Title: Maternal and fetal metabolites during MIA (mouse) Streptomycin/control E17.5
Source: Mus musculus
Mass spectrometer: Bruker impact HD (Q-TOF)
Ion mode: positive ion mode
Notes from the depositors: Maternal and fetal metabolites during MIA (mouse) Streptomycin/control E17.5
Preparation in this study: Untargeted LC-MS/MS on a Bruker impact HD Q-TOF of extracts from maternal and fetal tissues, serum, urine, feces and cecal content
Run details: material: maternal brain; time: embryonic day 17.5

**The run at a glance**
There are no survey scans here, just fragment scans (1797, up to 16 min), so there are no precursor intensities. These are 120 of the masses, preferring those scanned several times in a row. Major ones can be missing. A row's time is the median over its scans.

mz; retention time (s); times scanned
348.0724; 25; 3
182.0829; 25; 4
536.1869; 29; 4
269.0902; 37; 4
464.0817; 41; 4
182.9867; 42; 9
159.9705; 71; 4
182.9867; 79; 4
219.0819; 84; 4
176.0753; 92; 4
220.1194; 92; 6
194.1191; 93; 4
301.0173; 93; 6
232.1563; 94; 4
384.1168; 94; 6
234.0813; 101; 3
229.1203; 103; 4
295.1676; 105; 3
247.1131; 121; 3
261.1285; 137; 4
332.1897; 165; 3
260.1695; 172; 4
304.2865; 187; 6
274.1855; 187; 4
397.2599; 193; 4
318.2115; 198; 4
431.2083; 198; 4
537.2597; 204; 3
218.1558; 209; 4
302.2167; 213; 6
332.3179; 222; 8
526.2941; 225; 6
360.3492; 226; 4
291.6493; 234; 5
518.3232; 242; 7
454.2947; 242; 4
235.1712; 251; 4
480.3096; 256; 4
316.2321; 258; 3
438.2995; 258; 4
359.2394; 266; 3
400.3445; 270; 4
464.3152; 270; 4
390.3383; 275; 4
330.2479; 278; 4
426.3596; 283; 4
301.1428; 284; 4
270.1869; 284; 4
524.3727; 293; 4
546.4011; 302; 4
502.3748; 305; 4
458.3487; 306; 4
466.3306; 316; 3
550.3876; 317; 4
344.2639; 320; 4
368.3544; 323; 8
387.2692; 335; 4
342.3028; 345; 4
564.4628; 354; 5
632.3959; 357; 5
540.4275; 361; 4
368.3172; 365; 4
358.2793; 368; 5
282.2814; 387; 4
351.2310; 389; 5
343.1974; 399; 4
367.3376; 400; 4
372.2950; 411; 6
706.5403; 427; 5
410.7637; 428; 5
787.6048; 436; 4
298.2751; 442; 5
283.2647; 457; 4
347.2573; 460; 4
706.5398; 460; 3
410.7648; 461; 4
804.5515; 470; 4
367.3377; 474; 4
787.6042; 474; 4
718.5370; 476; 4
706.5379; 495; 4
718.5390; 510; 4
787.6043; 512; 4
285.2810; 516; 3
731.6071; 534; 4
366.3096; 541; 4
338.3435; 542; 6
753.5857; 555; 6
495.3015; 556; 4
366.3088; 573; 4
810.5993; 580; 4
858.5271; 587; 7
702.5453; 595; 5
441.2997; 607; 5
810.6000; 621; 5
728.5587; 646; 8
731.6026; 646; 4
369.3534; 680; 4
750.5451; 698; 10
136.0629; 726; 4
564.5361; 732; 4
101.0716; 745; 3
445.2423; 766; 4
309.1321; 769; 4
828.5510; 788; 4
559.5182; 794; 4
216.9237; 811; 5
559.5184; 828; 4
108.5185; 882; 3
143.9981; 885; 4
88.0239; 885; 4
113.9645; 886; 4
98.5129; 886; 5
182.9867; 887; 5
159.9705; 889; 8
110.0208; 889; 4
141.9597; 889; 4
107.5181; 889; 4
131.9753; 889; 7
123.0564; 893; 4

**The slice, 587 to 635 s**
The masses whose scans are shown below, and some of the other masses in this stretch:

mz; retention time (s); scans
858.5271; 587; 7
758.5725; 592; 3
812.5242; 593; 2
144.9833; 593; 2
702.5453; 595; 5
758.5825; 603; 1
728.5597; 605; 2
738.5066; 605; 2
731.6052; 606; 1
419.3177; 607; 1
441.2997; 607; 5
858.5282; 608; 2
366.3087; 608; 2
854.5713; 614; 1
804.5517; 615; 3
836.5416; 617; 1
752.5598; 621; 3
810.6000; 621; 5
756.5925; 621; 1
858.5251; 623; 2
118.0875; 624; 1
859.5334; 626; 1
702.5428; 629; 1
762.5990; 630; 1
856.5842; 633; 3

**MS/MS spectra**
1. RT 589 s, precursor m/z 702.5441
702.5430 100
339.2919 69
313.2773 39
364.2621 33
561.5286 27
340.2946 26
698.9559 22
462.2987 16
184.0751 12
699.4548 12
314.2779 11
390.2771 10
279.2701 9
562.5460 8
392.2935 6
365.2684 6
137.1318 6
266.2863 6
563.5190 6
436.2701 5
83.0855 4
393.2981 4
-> The ion is C39H77NO7P+.
Peak formulas, by exact mass: 83.0855 C6H11+ | 184.0751 C5H15NO4P+ | 266.2863 C18H36N+ | 279.2701 C19H35O+ | 313.2773 C19H37O3+ | 339.2919 C21H39O3+ | 364.2621 C18H39NO4P+ | 390.2771 C20H41NO4P+ | 392.2935 C20H43NO4P+ | 462.2987 C23H45NO6P+ | 561.5286 C37H69O3+ loss of C2H8NO4P | 563.5190 C33H72O4P+ loss of C6H5NO3 | 702.5430 C39H77NO7P+ precursor

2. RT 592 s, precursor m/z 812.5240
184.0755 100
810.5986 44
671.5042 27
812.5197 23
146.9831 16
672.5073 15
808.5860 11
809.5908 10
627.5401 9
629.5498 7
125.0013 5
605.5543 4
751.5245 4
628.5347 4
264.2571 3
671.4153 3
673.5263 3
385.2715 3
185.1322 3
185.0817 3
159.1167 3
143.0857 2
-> The ion is C47H75NO8P+.
Peak formulas, by exact mass: 125.0013 C2H6O4P+ | 627.5401 C41H71O4+ loss of C6H4NO4P | 628.5347 C40H70NO4+ loss of C7H5O4P | 812.5197 C47H75NO8P+ precursor

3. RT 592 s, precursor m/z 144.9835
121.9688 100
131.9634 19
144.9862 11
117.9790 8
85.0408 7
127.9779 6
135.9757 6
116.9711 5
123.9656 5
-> Likely inorganic or metal-containing ion.

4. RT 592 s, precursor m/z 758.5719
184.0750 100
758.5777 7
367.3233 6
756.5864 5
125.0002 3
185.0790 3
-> [M+H]+ of PC 34:2, C42H80NO8P (rule-based lipid annotation).
Peak formulas, by exact mass: 184.0750 C5H15NO4P+ | 367.3233 C23H43O3+ | 758.5777 C42H81NO8P+ precursor

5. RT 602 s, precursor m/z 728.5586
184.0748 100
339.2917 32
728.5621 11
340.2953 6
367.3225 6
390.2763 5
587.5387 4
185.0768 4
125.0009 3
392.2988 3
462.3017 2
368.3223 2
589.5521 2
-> The ion is C41H79NO7P+.
Peak formulas, by exact mass: 184.0748 C5H15NO4P+ | 339.2917 C21H39O3+ | 367.3225 C23H43O3+ | 390.2763 C20H41NO4P+ | 728.5621 C41H79NO7P+ precursor

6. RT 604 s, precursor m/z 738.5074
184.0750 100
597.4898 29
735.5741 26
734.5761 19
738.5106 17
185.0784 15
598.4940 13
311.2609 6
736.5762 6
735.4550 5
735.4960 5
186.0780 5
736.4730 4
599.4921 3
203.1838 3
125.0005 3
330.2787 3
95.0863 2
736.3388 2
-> The ion is C41H73NO8P+. Class: Glycerophospholipids.
Peak formulas, by exact mass: 184.0750 C5H15NO4P+ | 311.2609 C19H35O3+ | 597.4898 C39H65O4+ loss of C2H8NO4P | 738.5106 C41H73NO8P+ precursor

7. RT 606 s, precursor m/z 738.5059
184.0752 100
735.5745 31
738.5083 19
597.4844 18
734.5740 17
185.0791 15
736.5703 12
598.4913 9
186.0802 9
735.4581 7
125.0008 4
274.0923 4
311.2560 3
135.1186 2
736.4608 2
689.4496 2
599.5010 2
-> The ion is C41H73NO8P+. Class: Glycerophospholipids.
Peak formulas, by exact mass: 125.0008 C2H6O4P+ | 184.0752 C5H15NO4P+ | 738.5083 C41H73NO8P+ precursor

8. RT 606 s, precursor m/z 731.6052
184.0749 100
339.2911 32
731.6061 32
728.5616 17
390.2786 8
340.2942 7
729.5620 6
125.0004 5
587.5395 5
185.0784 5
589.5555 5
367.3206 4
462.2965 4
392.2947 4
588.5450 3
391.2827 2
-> Fragments are those of a sphingomyelin. Mass fits SM 36:1;O2, C41H83N2O6P, as [M+H]+.
Peak formulas, by exact mass: 125.0004 C2H6O4P+ | 184.0749 C5H15NO4P+ | 339.2911 C21H39O3+ | 367.3206 C23H43O3+ | 731.6061 C41H84N2O6P+ precursor

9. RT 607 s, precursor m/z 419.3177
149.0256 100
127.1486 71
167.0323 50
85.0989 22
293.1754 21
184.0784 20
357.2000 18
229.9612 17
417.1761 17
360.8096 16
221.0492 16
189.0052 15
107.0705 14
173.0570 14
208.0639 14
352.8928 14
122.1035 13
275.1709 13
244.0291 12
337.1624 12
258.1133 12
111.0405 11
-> The ion is C26H43O4+. Much of the strong signal is not assigned to this ion.

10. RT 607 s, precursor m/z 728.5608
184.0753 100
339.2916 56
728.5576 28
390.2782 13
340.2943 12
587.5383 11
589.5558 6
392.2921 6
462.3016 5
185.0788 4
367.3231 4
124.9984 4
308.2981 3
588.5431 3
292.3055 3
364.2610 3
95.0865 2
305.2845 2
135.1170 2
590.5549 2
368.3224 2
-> The ion is C41H79NO7P+. Class: Glycerophospholipids.
Peak formulas, by exact mass: 184.0753 C5H15NO4P+ | 339.2916 C21H39O3+ | 390.2782 C20H41NO4P+ | 392.2921 C20H43NO4P+ | 462.3016 C23H45NO6P+ | 589.5558 C39H73O3+ loss of C2H6NO4P | 728.5576 C41H79NO7P+ precursor

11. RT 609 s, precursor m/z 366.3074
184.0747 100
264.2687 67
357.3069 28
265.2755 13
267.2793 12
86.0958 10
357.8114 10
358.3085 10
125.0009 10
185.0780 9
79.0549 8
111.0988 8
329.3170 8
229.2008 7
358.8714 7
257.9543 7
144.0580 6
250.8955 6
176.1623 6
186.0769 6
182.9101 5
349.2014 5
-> Small ions: 86.0958 C5H12N+, 79.0549 C6H7+.

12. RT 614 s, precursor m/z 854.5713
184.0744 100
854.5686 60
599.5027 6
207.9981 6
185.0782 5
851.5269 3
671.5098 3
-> phosphatidylcholine; PC 42:10; C50H80NO8P; [M+H]+.
Peak formulas, by exact mass: 184.0744 C5H15NO4P+ | 599.5027 C39H67O4+ | 854.5686 C50H81NO8P+ precursor

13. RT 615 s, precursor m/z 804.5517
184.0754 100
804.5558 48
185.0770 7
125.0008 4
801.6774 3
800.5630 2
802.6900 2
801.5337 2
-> Fragments are those of a phosphatidylcholine. Mass fits PC 38:7, C46H78NO8P, as [M+H]+.
Peak formulas, by exact mass: 125.0008 C2H6O4P+ | 184.0754 C5H15NO4P+ | 804.5558 C46H79NO8P+ precursor

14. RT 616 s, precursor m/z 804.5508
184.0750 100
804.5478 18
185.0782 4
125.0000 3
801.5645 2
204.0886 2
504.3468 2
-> Tentatively the lipid PC 38:7 (C46H78NO8P, [M+H]+). This scan alone may not settle the call.
Peak formulas, by exact mass: 184.0750 C5H15NO4P+

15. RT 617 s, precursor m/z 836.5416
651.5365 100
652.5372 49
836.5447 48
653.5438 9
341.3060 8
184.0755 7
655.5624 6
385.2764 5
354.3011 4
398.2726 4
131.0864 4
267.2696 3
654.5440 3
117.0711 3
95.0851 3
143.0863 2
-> Level 3: PS 40:6 | C46H78NO10P | [M+H]+.
Peak formulas, by exact mass: 341.3060 C21H41O3+ | 385.2764 C25H37O3+ | 836.5447 C46H79NO10P+ precursor

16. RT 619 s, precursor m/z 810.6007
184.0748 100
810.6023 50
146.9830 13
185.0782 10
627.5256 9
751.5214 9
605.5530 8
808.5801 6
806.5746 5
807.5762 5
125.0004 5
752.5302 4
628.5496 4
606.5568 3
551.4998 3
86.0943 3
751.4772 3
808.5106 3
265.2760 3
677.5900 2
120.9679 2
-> Lipid PC 38:4 (C46H84NO8P, [M+H]+); chains and positions are not fixed.
Peak formulas, by exact mass: 125.0004 C2H6O4P+ | 184.0748 C5H15NO4P+ | 605.5530 C39H73O4+ | 810.6023 C46H85NO8P+ precursor

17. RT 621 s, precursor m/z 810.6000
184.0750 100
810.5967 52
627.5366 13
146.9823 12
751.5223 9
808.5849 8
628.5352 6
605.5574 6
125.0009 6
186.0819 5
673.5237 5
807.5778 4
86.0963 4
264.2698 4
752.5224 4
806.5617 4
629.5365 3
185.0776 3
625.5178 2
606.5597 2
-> The ion is C44H86NNaO8P+.
Peak formulas, by exact mass: 86.0963 C5H12N+ | 146.9823 C2H5NaO4P+ | 264.2698 C18H34N+ | 810.5967 C44H86NNaO8P+ precursor

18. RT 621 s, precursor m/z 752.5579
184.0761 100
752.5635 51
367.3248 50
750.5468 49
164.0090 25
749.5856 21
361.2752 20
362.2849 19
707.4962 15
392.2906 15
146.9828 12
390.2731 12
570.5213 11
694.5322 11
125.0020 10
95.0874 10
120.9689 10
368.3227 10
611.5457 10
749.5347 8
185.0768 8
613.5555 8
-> Tentative composition C43H79NO7P+.
Peak formulas, by exact mass: 120.9689 C2H2O4P+ | 184.0761 C12H10NO+ | 361.2752 C23H37O3+ | 611.5457 C41H71O3+ loss of C2H8NO4P | 613.5555 C41H73O3+ loss of C2H6NO4P | 694.5322 C41H75O6P+• | 752.5635 C43H79NO7P+ precursor

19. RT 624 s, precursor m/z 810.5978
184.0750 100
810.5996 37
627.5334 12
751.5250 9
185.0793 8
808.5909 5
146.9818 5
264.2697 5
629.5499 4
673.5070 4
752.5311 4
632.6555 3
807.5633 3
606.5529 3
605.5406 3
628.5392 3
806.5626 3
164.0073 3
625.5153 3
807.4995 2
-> Ion C46H85NO8P+, likely [M+H]+ of C46H84NO8P; structure open.
Peak formulas, by exact mass: 184.0750 C5H15NO4P+ | 264.2697 C18H34N+ | 629.5499 C41H73O4+ loss of C5H12NO4P | 810.5996 C46H85NO8P+ precursor

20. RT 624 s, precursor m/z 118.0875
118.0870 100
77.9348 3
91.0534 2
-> Tentative composition C5H12NO2+. This scan alone may not settle the call.

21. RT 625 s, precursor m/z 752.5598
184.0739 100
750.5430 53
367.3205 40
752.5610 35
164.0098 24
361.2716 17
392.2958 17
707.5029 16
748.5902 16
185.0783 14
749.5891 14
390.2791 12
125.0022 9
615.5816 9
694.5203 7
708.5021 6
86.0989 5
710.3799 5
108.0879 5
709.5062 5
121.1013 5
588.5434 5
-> Tentative composition C43H79NO7P+.
Peak formulas, by exact mass: 121.1013 C9H13+ | 184.0739 C5H15NO4P+ | 367.3205 C23H43O3+ | 694.5203 C40H73NO6P+ loss of C3H6O | 707.5029 C41H72O7P+ loss of C2H7N | 708.5021 C40H71NO7P+ loss of C3H8 | 752.5610 C43H79NO7P+ precursor

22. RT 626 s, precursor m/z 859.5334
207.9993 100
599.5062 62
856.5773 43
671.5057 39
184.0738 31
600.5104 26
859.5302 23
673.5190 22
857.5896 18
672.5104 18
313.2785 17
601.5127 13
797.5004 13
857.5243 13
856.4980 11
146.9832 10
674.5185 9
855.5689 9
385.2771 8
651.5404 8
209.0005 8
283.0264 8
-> Likely the lipid PS 40:6 (C46H78NO10P, [M+Na]+). The selected precursor is its M+1 isotope peak.

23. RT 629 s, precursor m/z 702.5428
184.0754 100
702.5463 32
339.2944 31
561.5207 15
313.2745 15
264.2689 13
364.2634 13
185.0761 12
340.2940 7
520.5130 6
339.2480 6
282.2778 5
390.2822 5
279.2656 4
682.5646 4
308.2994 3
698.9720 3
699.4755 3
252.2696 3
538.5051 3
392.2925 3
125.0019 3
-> The ion is C39H77NO7P+.
Peak formulas, by exact mass: 264.2689 C18H34N+ | 313.2745 C19H37O3+ | 339.2944 C24H37N+• | 520.5130 C34H66NO2+ loss of C5H11O5P | 702.5463 C39H77NO7P+ precursor

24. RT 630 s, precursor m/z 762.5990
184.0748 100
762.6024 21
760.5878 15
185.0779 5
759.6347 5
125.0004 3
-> Lipid: PC 34:0 (C42H84NO8P, [M+H]+).
Peak formulas, by exact mass: 184.0748 C5H15NO4P+ | 762.6024 C42H85NO8P+ precursor

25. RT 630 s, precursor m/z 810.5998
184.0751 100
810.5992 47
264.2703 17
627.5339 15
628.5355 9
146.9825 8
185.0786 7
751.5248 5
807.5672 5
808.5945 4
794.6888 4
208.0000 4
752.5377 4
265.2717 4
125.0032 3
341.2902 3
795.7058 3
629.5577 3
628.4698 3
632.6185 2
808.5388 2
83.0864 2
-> Ion C46H85NO8P+, likely [M+H]+ of C46H84NO8P; structure open.
Peak formulas, by exact mass: 184.0751 C5H15NO4P+ | 264.2703 C18H34N+ | 628.5355 C40H70NO4+ loss of C6H15O4P | 810.5992 C46H85NO8P+ precursor

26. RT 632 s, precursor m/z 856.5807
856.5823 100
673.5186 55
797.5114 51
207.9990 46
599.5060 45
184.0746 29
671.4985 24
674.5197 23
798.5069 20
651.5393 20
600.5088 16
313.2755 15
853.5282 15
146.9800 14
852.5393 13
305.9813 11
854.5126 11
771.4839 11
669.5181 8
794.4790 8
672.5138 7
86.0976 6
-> Tentatively the lipid PC 40:6 (C48H84NO8P, [M+Na]+). This scan alone may not settle the call.
Peak formulas, by exact mass: 86.0976 C5H12N+ | 207.9990 C3H8NNaO6P+ | 313.2755 C19H37O3+ | 771.4839 C42H71NNaO8P+• | 797.5114 C45H75NaO8P+ loss of C3H9N | 798.5069 C44H74NNaO8P+ loss of C4H10 | 856.5823 C48H84NNaO8P+ precursor

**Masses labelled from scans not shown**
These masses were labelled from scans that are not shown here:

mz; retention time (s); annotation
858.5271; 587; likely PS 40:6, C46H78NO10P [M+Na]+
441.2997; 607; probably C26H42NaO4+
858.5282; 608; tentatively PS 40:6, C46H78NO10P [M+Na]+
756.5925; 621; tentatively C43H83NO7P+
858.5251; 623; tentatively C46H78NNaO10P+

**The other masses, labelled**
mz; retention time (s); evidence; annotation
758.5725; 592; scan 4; PC 34:2, C42H80NO8P [M+H]+
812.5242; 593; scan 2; C47H75NO8P+
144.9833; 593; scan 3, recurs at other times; probably an inorganic or metal-containing ion (perhaps background, or a peak's tail)
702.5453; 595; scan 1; C39H77NO7P+
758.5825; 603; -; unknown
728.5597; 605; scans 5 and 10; C41H79NO7P+
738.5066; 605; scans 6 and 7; C41H73NO8P+
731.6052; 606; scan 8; SM 36:1;O2, C41H83N2O6P [M+H]+
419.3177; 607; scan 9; probably C26H43O4+ (the spectrum may be mixed)
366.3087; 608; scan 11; unknown
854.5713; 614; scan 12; PC 42:10, C50H80NO8P [M+H]+
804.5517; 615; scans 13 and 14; PC 38:7, C46H78NO8P [M+H]+
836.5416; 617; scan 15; PS 40:6, C46H78NO10P [M+H]+
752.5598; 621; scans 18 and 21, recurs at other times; tentatively C43H79NO7P+ (perhaps background, or a peak's tail)
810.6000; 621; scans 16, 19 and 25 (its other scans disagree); PC 38:4, C46H84NO8P [M+H]+
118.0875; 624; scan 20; tentatively C5H12NO2+
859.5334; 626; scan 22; perhaps an isotope peak of C46H78NNaO10P+
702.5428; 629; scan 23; C39H77NO7P+
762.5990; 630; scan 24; PC 34:0, C42H84NO8P [M+H]+
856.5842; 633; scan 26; tentatively PC 40:6, C48H84NO8P [M+Na]+